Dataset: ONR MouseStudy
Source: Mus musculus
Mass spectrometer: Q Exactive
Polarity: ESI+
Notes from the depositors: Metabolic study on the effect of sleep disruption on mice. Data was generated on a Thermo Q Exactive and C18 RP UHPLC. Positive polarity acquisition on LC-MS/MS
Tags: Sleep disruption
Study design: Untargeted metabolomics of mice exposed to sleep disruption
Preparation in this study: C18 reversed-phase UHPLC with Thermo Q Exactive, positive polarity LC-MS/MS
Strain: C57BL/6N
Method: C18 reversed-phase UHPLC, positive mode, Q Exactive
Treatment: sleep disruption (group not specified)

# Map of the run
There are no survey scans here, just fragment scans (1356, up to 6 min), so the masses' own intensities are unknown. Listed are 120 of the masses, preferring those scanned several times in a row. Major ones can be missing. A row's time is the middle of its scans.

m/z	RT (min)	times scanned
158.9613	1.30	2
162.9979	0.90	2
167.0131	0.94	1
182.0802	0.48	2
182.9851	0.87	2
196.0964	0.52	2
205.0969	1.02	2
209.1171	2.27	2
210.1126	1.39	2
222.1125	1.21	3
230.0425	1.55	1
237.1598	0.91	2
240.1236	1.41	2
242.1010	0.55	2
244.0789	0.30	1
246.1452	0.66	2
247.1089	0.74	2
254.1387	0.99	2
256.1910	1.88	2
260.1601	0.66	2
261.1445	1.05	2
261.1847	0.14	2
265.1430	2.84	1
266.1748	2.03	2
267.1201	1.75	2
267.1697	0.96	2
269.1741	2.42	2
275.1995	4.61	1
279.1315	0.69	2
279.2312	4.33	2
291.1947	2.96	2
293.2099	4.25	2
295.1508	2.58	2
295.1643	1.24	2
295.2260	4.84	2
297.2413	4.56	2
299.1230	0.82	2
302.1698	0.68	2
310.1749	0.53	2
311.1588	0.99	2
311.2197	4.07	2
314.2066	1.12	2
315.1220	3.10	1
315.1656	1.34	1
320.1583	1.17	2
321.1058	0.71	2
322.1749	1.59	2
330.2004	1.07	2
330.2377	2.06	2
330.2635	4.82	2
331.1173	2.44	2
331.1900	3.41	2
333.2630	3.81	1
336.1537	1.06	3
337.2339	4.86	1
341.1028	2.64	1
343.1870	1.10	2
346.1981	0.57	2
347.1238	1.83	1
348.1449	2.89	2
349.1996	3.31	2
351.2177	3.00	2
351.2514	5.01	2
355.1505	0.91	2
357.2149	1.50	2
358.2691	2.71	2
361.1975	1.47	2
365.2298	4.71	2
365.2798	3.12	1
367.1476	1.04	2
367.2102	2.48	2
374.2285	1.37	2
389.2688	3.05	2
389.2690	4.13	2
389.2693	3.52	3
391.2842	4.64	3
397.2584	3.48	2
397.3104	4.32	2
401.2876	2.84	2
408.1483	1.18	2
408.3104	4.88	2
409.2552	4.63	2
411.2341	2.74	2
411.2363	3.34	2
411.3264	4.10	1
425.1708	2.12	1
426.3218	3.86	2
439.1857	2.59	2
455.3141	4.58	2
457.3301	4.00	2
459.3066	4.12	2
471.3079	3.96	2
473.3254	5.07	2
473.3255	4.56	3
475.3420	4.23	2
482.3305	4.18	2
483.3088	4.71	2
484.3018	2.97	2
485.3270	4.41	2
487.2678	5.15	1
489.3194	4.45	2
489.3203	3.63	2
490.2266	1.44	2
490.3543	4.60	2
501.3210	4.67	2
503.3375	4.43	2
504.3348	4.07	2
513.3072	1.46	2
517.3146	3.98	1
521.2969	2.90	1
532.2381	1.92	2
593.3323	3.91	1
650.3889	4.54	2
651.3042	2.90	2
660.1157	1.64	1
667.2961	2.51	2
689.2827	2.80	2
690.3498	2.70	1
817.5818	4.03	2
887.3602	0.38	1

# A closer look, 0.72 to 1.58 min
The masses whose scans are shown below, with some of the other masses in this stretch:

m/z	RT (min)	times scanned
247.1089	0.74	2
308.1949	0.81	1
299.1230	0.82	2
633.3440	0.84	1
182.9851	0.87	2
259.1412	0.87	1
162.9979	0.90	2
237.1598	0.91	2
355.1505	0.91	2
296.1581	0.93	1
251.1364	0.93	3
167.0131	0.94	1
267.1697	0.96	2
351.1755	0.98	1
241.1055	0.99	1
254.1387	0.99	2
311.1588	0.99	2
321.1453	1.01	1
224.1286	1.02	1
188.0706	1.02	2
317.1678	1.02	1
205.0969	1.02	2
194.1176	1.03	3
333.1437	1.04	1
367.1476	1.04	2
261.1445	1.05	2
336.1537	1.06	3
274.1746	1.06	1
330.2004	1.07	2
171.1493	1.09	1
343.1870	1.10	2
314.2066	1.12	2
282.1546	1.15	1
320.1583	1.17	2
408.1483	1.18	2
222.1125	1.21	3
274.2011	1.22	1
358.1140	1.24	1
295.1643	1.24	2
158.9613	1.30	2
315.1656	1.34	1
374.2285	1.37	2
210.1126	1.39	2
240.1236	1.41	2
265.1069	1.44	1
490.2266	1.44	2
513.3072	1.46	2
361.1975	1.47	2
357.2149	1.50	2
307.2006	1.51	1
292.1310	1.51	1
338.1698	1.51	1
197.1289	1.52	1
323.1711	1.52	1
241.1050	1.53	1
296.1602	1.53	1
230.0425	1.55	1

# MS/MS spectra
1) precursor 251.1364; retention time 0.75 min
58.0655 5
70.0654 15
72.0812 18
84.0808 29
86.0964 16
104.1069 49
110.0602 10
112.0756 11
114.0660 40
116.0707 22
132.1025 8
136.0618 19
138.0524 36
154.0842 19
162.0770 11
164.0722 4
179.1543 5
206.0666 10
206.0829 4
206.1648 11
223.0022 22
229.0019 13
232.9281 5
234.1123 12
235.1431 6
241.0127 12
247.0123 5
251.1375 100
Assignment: Likely formula C11H20N2O3 ([M+Na]+, ion C11H20N2NaO3+). Confidence 0.84. Class: Carboxylic acids and derivatives. This scan alone may not settle the call.
Peak assignments: 58.0655 C3H8N+ | 70.0654 C4H8N+ | 72.0812 C4H10N+ | 84.0808 C5H10N+ | 86.0964 C5H12N+ | 104.1069 C5H14NO+ | 110.0602 C6H8NO+ | 112.0756 C6H10NO+ | 116.0707 C5H10NO2+ | 132.1025 C6H14NO2+ | 138.0524 C5H9NNaO2+ | 154.0842 C6H13NNaO2+ | 251.1375 C11H20N2NaO3+ (precursor)

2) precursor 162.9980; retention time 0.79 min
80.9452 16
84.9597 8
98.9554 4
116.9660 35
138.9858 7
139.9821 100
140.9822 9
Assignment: Reads as inorganic or metal-containing ion. Confidence 0.80.

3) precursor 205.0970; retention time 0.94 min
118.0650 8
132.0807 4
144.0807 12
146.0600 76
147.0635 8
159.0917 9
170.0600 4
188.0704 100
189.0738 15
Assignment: Level 2: Tryptophan | C11H12N2O2 | [M+H]+ | NC(Cc1c[nH]c2ccccc12)C(=O)O The isomer O=C(O)CNCc1c[nH]c2ccccc12 fits about as well.
Peak assignments: 118.0650 C8H8N+ | 132.0807 C9H10N+ | 144.0807 C10H10N+ | 146.0600 C9H8NO+ | 159.0917 C10H11N2+ | 170.0600 C11H8NO+ | 188.0704 C11H10NO2+

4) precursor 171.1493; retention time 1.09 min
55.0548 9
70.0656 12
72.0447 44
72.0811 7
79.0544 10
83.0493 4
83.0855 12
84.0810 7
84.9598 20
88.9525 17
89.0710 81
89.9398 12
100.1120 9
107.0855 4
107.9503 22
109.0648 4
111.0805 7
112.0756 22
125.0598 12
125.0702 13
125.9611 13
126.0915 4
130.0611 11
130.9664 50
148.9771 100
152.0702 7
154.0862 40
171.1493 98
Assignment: Likely formula C9H18N2O ([M+H]+, ion C9H19N2O+). Much of the strong signal is not assigned to this ion.

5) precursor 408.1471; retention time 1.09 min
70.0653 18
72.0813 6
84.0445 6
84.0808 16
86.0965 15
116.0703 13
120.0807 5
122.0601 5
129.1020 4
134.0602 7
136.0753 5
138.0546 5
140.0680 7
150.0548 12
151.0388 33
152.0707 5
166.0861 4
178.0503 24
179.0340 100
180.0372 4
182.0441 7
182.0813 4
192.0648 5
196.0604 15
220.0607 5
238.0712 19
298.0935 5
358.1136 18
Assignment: Likely formula C16H25NO11 ([M+H]+, ion C16H26NO11+). Confidence 0.88.
Peak assignments: 70.0653 C4H8N+ | 72.0813 C4H10N+ | 84.0445 C4H6NO+ | 84.0808 C5H10N+ | 86.0965 C5H12N+ | 116.0703 C5H10NO2+ | 120.0807 C8H10N+ | 122.0601 C7H8NO+ | 134.0602 C8H8NO+ | 136.0753 C8H10NO+ | 138.0546 C7H8NO2+ | 150.0548 C8H8NO2+ | 151.0388 C8H7O3+ | 152.0707 C8H10NO2+ | 166.0861 C9H12NO2+ | 178.0503 C9H8NO3+ | 179.0340 C9H7O4+ | 182.0441 C8H8NO4+ | 182.0813 C9H12NO3+ | 192.0648 C10H10NO3+ | 196.0604 C9H10NO4+ | 220.0607 C11H10NO4+ | 298.0935 C13H16NO7+ | 358.1136 C15H20NO9+
Structure candidates for C16H25NO11 [M+H]+, most likely first: 0.08 COC1(C(=O)O)CC(O)C(NC(C)=O)C(C(OC(C)=O)C(O)COC(C)=O)O1 (in silico) | 0.04 COC1(C(=O)O)CC(OC(C)=O)C(NC(C)=O)C(C(O)C(O)COC(C)=O)O1 | 0.88 something else

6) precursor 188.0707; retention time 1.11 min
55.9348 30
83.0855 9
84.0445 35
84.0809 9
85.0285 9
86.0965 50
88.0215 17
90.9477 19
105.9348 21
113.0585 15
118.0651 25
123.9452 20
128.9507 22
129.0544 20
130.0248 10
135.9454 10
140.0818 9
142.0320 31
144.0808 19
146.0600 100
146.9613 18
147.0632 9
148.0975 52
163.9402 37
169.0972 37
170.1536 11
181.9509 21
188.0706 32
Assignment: Comes out with scan 3, and the two masses fit one molecule, C11H12N2O2, as [M+H]+ there and [M+H-NH3]+ here. So this ion is probably C11H10NO2+.

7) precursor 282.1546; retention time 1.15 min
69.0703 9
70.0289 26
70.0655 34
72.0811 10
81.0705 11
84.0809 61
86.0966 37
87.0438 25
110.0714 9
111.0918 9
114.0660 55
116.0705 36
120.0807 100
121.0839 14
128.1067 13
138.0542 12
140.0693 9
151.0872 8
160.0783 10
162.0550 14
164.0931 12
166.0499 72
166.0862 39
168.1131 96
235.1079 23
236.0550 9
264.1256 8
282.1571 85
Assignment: Low-mass fragments fit 116.0705 C5H10NO2+, 114.0660 C4H8N3O+, 111.0918 C6H11N2+, 87.0438 C4H7O2+, 86.0966 C5H12N+, 84.0809 C5H10N+, 81.0705 C6H9+, 72.0811 C4H10N+, 70.0655 C4H8N+, 70.0289 C3H4NO+, 69.0703 C5H9+. Possible markers: 86.0966 (leucine or isoleucine immonium), 84.0809 (lysine or pipecolate immonium), 70.0655 (proline immonium).

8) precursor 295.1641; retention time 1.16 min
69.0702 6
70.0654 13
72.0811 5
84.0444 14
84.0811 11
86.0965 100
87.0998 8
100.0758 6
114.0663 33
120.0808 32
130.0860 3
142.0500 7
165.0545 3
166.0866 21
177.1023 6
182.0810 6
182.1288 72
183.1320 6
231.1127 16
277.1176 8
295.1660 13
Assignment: Likely H-Leu-Tyr-OH, CC(C)CC(N)C(=O)NC(Cc1ccc(O)cc1)C(=O)O or a close isomer (C15H22N2O4, [M+H]+). Confidence 0.72.
Peak assignments: 69.0702 C5H9+ | 70.0654 C4H8N+ | 72.0811 C4H10N+ | 84.0444 C4H6NO+ | 84.0811 C5H10N+ | 86.0965 C5H12N+ | 100.0758 C5H10NO+ | 120.0808 C8H10N+ | 142.0500 C6H8NO3+ | 166.0866 C9H12NO2+ | 177.1023 C10H13N2O+ | 182.0810 C9H12NO3+ | 231.1127 C13H15N2O2+ | 295.1660 C15H23N2O4+ (precursor)

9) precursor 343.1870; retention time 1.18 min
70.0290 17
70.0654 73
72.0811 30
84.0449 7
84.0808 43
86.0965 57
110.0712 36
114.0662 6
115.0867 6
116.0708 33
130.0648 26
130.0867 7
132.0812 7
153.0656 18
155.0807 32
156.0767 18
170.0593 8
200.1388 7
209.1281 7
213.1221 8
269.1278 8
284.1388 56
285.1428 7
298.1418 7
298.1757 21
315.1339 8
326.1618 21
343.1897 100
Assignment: Likely formula C17H22N6O2 ([M+H]+, ion C17H23N6O2+). Confidence 0.70.
Peak assignments: 70.0290 C3H4NO+ | 70.0654 C4H8N+ | 72.0811 C4H10N+ | 84.0449 C4H6NO+ | 84.0808 C5H10N+ | 86.0965 C5H12N+ | 110.0712 C5H8N3+ | 114.0662 C4H8N3O+ | 115.0867 C5H11N2O+ | 116.0708 C5H10NO2+ | 130.0648 C9H8N+ | 130.0867 C6H12NO2+ | 132.0812 C9H10N+ | 153.0656 C7H9N2O2+ | 155.0807 C7H11N2O2+ | 156.0767 C6H10N3O2+ | 170.0593 C11H8NO+ | 200.1388 C9H18N3O2+ | 209.1281 C11H17N2O2+ | 213.1221 C8H15N5O2+• | 284.1388 C16H18N3O2+ | 326.1618 C17H20N5O2+ | 343.1897 C17H23N6O2+ (precursor)
Structure candidates for C17H22N6O2 [M+H]+, most likely first: 0.40 NC(N)=NCCCC1NC(=O)C(Cc2c[nH]c3ccccc23)NC1=O | 0.60 something else

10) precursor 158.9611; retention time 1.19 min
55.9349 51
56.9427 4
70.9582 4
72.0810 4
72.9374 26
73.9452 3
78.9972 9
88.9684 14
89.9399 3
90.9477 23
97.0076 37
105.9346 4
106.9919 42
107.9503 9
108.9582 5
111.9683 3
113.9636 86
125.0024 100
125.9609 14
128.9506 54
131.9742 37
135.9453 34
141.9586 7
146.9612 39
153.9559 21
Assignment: Reads as inorganic or metal-containing ion. Confidence 0.80.

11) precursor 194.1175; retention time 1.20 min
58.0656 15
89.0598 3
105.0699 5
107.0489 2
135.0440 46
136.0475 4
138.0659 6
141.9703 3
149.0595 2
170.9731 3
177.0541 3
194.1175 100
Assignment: Tentatively (4-carboxyphenyl)methyl-trimethylazanium, C[N+](C)(C)Cc1ccc(C(=O)O)cc1 (C11H16NO2, [M]+). Confidence 0.53.
Peak assignments: 58.0656 C3H8N+ | 105.0699 C8H9+ | 107.0489 C7H7O+ | 135.0440 C8H7O2+ | 149.0595 C9H9O2+ | 194.1175 C11H16NO2+ (precursor)
Structure candidates for C11H16NO2 [M]+, most likely first: 0.53 (4-carboxyphenyl)methyl-trimethylazanium, C[N+](C)(C)Cc1ccc(C(=O)O)cc1 | 0.06 (3-carboxyphenyl)methyl-trimethylazanium, C[N+](C)(C)Cc1cccc(C(=O)O)c1 | 0.41 something else

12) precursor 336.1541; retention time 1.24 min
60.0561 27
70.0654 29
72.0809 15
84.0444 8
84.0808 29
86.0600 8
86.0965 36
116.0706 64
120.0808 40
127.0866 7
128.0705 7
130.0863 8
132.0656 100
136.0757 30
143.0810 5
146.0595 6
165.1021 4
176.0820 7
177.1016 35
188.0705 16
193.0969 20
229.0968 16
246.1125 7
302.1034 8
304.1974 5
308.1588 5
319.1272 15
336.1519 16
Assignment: Likely formula C16H21N3O5 ([M+H]+, ion C16H22N3O5+). This scan alone may not settle the call. Confidence 0.78.
Peak assignments: 70.0654 C4H8N+ | 72.0809 C4H10N+ | 84.0444 C4H6NO+ | 84.0808 C5H10N+ | 86.0600 C4H8NO+ | 86.0965 C5H12N+ | 116.0706 C5H10NO2+ | 120.0808 C8H10N+ | 127.0866 C6H11N2O+ | 128.0705 C6H10NO2+ | 130.0863 C6H12NO2+ | 132.0656 C5H10NO3+ | 136.0757 C8H10NO+ | 143.0810 C6H11N2O2+ | 146.0595 C9H8NO+ | 165.1021 C9H13N2O+ | 176.0820 C9H10N3O+ | 177.1016 C10H13N2O+ | 188.0705 C11H10NO2+ | 193.0969 C10H13N2O2+ | 229.0968 C13H13N2O2+ | 246.1125 C14H16NO3+ | 308.1588 C15H22N3O4+ | 319.1272 C16H19N2O5+ | 336.1519 C16H22N3O5+ (precursor)
Structure candidates for C16H21N3O5 [M+H]+, most likely first: 0.10 NCC(=O)NC(Cc1ccccc1)C(=O)N1CC(O)CC1C(=O)O (in silico) | 0.06 NC(Cc1ccccc1)C(=O)NCC(=O)N1CC(O)CC1C(=O)O (in silico) | 0.84 something else

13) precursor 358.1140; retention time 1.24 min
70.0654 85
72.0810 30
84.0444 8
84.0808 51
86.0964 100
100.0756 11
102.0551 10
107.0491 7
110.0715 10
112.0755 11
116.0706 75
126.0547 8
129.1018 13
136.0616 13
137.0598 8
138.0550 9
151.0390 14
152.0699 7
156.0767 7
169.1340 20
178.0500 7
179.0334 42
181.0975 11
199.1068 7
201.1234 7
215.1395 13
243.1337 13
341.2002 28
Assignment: Low-mass fragments fit 116.0706 C5H10NO2+, 102.0551 C4H8NO2+, 86.0964 C5H12N+, 84.0808 C5H10N+, 84.0444 C4H6NO+, 72.0810 C4H10N+, 70.0654 C4H8N+. Possible markers: 86.0964 (leucine or isoleucine immonium), 84.0808 (lysine or pipecolate immonium), 70.0654 (proline immonium).

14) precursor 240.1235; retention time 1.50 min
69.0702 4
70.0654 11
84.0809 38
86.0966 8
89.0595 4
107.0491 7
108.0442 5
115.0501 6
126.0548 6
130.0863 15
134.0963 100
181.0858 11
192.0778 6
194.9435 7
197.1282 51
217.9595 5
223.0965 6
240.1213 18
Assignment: Ion formula probably C12H18NO4+. This scan alone may not settle the call. Confidence 0.84.
Peak assignments: 70.0654 C4H8N+ | 84.0809 C5H10N+ | 86.0966 C5H12N+ | 89.0595 C4H9O2+ | 107.0491 C7H7O+ | 108.0442 C6H6NO+ | 126.0548 C6H8NO2+ | 130.0863 C6H12NO2+ | 134.0963 C9H12N+ | 181.0858 C10H13O3+ | 223.0965 C12H15O4+ | 240.1213 C12H18NO4+ (precursor)
Structure candidates for C12H17NO4 [M+H]+, most likely first: 0.13 CCc1c(O)c(=O)ccn1CCCCC(=O)O (in silico) | 0.87 something else

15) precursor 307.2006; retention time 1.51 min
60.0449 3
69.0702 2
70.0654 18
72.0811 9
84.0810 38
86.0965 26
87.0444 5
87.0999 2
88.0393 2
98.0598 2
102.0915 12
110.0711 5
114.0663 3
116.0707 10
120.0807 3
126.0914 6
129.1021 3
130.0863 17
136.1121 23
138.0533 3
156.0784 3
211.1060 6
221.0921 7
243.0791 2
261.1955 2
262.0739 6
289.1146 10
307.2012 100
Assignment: Likely formula C17H26N2O3 ([M+H]+, ion C17H27N2O3+). Confidence 0.79.
Peak assignments: 60.0449 C2H6NO+ | 69.0702 C5H9+ | 70.0654 C4H8N+ | 72.0811 C4H10N+ | 84.0810 C5H10N+ | 86.0965 C5H12N+ | 87.0444 C4H7O2+ | 88.0393 C3H6NO2+ | 98.0598 C5H8NO+ | 102.0915 C5H12NO+ | 116.0707 C5H10NO2+ | 120.0807 C8H10N+ | 126.0914 C7H12NO+ | 129.1021 C6H13N2O+ | 130.0863 C6H12NO2+ | 136.1121 C9H14N+ | 221.0921 C11H13N2O3+ | 261.1955 C16H25N2O+ | 307.2012 C17H27N2O3+ (precursor)
Structure candidates for C17H26N2O3 [M+H]+, most likely first: 0.15 CC(=O)NC(CCCCNCCCc1ccccc1)C(=O)O (in silico) | 0.85 something else

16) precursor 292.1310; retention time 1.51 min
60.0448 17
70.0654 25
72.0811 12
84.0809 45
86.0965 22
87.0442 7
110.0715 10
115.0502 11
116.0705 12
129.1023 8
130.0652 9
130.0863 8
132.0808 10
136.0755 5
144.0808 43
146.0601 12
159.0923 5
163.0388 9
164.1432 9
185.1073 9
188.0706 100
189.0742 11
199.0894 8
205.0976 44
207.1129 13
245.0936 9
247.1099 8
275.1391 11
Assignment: Likely NC(CO)C(=O)NC(Cc1c[nH]c2ccccc12)C(=O)O or a close isomer (C14H17N3O4, [M+H]+). Confidence 0.71. Class: Carboxylic acids and derivatives.
Peak assignments: 60.0448 C2H6NO+ | 70.0654 C4H8N+ | 72.0811 C4H10N+ | 84.0809 C5H10N+ | 86.0965 C5H12N+ | 87.0442 C4H7O2+ | 110.0715 C5H8N3+ | 115.0502 C4H7N2O2+ | 116.0705 C5H10NO2+ | 129.1023 C6H13N2O+ | 130.0652 C9H8N+ | 130.0863 C6H12NO2+ | 132.0808 C9H10N+ | 136.0755 C8H10NO+ | 144.0808 C10H10N+ | 146.0601 C9H8NO+ | 159.0923 C10H11N2+ | 163.0388 C9H7O3+ | 164.1432 C11H18N+ | 185.1073 C12H13N2+ | 188.0706 C11H10NO2+ | 205.0976 C11H13N2O2+ | 207.1129 C11H15N2O2+

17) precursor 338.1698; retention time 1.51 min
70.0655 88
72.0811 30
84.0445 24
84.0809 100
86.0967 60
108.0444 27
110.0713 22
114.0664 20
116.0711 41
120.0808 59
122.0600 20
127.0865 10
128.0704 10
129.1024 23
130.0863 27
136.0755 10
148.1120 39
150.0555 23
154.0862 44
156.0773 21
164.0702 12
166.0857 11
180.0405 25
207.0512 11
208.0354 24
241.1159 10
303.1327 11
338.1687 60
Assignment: Likely formula C16H23N3O5 ([M+H]+, ion C16H24N3O5+). This scan alone may not settle the call. Confidence 0.85.
Peak assignments: 70.0655 C4H8N+ | 72.0811 C4H10N+ | 84.0445 C4H6NO+ | 84.0809 C5H10N+ | 86.0967 C5H12N+ | 108.0444 C6H6NO+ | 110.0713 C5H8N3+ | 114.0664 C4H8N3O+ | 116.0711 C5H10NO2+ | 120.0808 C8H10N+ | 122.0600 C7H8NO+ | 127.0865 C6H11N2O+ | 128.0704 C6H10NO2+ | 129.1024 C6H13N2O+ | 130.0863 C6H12NO2+ | 136.0755 C8H10NO+ | 148.1120 C10H14N+ | 150.0555 C8H8NO2+ | 154.0862 C8H12NO2+ | 156.0773 C6H10N3O2+ | 164.0702 C9H10NO2+ | 166.0857 C9H12NO2+ | 180.0405 C7H6N3O3+ | 208.0354 C8H6N3O4+ | 303.1327 C16H19N2O4+ | 338.1687 C16H24N3O5+ (precursor)
Structure candidates for C16H23N3O5 [M+H]+, most likely first: 0.15 Thr-Ala-Phe, CC(NC(=O)C(N)C(C)O)C(=O)NC(Cc1ccccc1)C(=O)O | 0.09 Ala-Thr-Phe, CC(N)C(=O)NC(C(=O)NC(Cc1ccccc1)C(=O)O)C(C)O | 0.76 something else

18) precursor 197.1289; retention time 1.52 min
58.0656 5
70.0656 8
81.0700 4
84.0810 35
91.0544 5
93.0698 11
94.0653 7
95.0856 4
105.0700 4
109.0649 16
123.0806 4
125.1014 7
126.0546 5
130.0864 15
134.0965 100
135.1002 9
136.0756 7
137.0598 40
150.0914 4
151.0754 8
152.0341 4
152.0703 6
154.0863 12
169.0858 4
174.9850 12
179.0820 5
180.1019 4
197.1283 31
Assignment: Tentatively alpha-Amino-1H-pyrrole-1-hexanoic acid, NC(CCCCn1cccc1)C(=O)O (C10H16N2O2, [M+H]+). Confidence 0.58.
Peak assignments: 58.0656 C3H8N+ | 70.0656 C4H8N+ | 81.0700 C6H9+ | 84.0810 C5H10N+ | 91.0544 C7H7+ | 93.0698 C7H9+ | 94.0653 C6H8N+ | 105.0700 C8H9+ | 109.0649 C7H9O+ | 126.0546 C6H8NO2+ | 130.0864 C6H12NO2+ | 134.0965 C9H12N+ | 136.0756 C8H10NO+ | 137.0598 C8H9O2+ | 151.0754 C9H11O2+ | 152.0703 C8H10NO2+ | 154.0863 C8H12NO2+ | 197.1283 C10H17N2O2+ (precursor)
Structure candidates for C10H16N2O2 [M+H]+, most likely first: 0.58 alpha-Amino-1H-pyrrole-1-hexanoic acid, NC(CCCCn1cccc1)C(=O)O | 0.06 Amyclenomycin, NC1C=CC(CCC(N)C(=O)O)C=C1 | 0.36 something else

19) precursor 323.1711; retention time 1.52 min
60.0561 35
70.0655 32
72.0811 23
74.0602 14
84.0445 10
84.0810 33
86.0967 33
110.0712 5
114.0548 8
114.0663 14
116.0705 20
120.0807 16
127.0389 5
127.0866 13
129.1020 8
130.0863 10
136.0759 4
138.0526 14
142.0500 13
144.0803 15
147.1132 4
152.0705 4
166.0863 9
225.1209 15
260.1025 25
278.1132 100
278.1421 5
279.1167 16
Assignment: Likely formula C15H22N4O4 ([M+H]+, ion C15H23N4O4+). This scan alone may not settle the call. Confidence 0.85.
Peak assignments: 70.0655 C4H8N+ | 72.0811 C4H10N+ | 74.0602 C3H8NO+ | 84.0445 C4H6NO+ | 84.0810 C5H10N+ | 86.0967 C5H12N+ | 110.0712 C5H8N3+ | 114.0548 C5H8NO2+ | 114.0663 C4H8N3O+ | 116.0705 C5H10NO2+ | 120.0807 C8H10N+ | 127.0389 C6H7O3+ | 127.0866 C6H11N2O+ | 129.1020 C6H13N2O+ | 130.0863 C6H12NO2+ | 142.0500 C6H8NO3+ | 144.0803 C10H10N+ | 147.1132 C6H15N2O2+ | 166.0863 C9H12NO2+ | 260.1025 C13H14N3O3+ | 278.1132 C13H16N3O4+

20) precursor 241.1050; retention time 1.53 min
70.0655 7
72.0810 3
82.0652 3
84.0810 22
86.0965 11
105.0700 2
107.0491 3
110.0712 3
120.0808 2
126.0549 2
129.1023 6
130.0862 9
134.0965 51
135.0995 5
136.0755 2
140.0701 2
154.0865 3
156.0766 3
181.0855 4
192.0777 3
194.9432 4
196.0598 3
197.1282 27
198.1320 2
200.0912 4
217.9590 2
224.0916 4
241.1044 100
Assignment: Low-mass fragments fit 156.0766 C6H10N3O2+, 134.0965 C9H12N+, 86.0965 C5H12N+, 84.0810 C5H10N+, 82.0652 C5H8N+, 72.0810 C4H10N+, 70.0655 C4H8N+. Possible markers: 86.0965 (leucine or isoleucine immonium), 84.0810 (lysine or pipecolate immonium).

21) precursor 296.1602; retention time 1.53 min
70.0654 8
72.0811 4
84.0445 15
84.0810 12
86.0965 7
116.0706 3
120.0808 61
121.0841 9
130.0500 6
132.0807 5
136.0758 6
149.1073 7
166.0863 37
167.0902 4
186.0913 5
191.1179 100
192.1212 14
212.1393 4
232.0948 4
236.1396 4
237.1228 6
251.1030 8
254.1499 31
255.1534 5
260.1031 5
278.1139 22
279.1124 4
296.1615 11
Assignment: Likely formula C14H18N2O4 ([M+NH4]+, ion C14H22N3O4+). Confidence 0.86.
Peak assignments: 70.0654 C4H8N+ | 84.0445 C4H6NO+ | 84.0810 C5H10N+ | 86.0965 C5H12N+ | 120.0808 C8H10N+ | 130.0500 C5H8NO3+ | 132.0807 C9H10N+ | 136.0758 C8H10NO+ | 149.1073 C9H13N2+ | 166.0863 C9H12NO2+ | 186.0913 C12H12NO+ | 191.1179 C11H15N2O+ | 236.1396 C12H18N3O2+ | 237.1228 C12H17N2O3+ | 251.1030 C12H15N2O4+ | 254.1499 C12H20N3O3+ | 296.1615 C14H22N3O4+ (precursor)
Structure candidates for C14H18N2O4 [M+NH4]+, most likely first: 0.10 2-(2-acetamidopropanoylamino)-3-phenylpropanoic acid, CC(=O)NC(C)C(=O)NC(Cc1ccccc1)C(=O)O | 0.90 something else

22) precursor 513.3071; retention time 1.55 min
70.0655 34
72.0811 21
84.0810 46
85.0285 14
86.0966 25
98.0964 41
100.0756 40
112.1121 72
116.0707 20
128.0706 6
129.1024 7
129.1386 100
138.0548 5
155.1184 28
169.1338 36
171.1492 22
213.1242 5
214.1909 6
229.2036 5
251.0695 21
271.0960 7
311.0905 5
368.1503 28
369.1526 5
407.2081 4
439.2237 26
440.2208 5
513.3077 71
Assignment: Low-mass fragments fit 169.1338 C9H17N2O+, 155.1184 C8H15N2O+, 129.1386 C7H17N2+, 116.0707 C5H10NO2+, 112.1121 C7H14N+, 98.0964 C6H12N+, 86.0966 C5H12N+, 85.0285 C4H5O2+, 84.0810 C5H10N+, 72.0811 C4H10N+, 70.0655 C4H8N+. Possible markers: 86.0966 (leucine or isoleucine immonium), 84.0810 (lysine or pipecolate immonium), 70.0655 (proline immonium).

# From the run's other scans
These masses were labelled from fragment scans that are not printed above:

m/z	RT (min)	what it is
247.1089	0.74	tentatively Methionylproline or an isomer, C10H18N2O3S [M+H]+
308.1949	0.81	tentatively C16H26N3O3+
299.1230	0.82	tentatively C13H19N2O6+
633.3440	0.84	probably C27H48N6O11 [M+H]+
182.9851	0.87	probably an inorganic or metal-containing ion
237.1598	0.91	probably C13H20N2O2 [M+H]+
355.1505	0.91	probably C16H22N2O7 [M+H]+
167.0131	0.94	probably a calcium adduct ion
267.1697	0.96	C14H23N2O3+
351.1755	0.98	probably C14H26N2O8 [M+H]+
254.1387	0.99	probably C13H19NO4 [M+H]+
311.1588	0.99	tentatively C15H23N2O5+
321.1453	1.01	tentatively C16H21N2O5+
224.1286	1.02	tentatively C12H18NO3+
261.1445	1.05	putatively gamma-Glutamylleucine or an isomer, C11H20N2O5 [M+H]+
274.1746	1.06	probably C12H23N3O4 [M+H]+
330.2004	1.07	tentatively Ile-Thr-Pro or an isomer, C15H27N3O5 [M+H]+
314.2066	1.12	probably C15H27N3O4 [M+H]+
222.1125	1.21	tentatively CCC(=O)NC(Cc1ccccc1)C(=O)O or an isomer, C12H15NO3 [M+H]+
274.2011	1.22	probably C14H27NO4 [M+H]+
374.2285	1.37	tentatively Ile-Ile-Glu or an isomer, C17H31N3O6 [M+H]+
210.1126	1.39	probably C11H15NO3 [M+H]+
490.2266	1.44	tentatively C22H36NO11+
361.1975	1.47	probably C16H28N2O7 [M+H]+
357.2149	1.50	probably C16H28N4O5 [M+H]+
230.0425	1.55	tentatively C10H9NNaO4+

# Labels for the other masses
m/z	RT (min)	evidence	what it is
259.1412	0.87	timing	probably [M+Na]+ of the molecule that gives 237.1598 (C13H20N2O2)
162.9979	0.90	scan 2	probably an inorganic or metal-containing ion
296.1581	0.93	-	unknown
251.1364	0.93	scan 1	probably C11H20N2O3 [M+Na]+
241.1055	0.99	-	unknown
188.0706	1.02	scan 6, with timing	probably [M+H-NH3]+ of the molecule that gives 205.0969 (putatively Tryptophan or an isomer)
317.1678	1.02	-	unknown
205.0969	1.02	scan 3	putatively Tryptophan or an isomer, C11H12N2O2 [M+H]+
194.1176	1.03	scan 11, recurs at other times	tentatively (4-carboxyphenyl)methyl-trimethylazanium, C11H16NO2 [M]+, usually a lab contaminant (perhaps background, or a peak's tail)
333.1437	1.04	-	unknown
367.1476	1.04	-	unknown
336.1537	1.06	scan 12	probably C16H21N3O5 [M+H]+
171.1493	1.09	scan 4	probably C9H18N2O [M+H]+ (the spectrum may be mixed)
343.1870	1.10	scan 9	probably C17H22N6O2 [M+H]+
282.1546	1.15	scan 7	unknown
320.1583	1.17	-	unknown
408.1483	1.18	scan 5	probably C16H25NO11 [M+H]+
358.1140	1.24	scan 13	unknown
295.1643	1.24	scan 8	likely H-Leu-Tyr-OH or an isomer, C15H22N2O4 [M+H]+
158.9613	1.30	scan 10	probably an inorganic or metal-containing ion
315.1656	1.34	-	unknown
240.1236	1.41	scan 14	tentatively C12H18NO4+
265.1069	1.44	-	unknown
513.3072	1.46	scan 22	unknown
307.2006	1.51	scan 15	probably C17H26N2O3 [M+H]+
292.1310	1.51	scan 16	likely NC(CO)C(=O)NC(Cc1c[nH]c2ccccc12)C(=O)O or an isomer, C14H17N3O4 [M+H]+
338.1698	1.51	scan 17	probably C16H23N3O5 [M+H]+
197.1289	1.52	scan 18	tentatively alpha-Amino-1H-pyrrole-1-hexanoic acid, C10H16N2O2 [M+H]+
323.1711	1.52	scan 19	probably C15H22N4O4 [M+H]+
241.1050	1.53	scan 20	unknown
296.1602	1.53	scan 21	probably C14H18N2O4 [M+NH4]+

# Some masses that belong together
- At 0.91 min, 2 masses probably come from one molecule, C13H20N2O2: 237.1598 [M+H]+ and 259.1412 [M+Na]+.
- At 1.02 min, 2 masses probably come from one molecule, putatively Tryptophan or an isomer (C11H12N2O2): 205.0969 [M+H]+ and 188.0706 [M+H-NH3]+.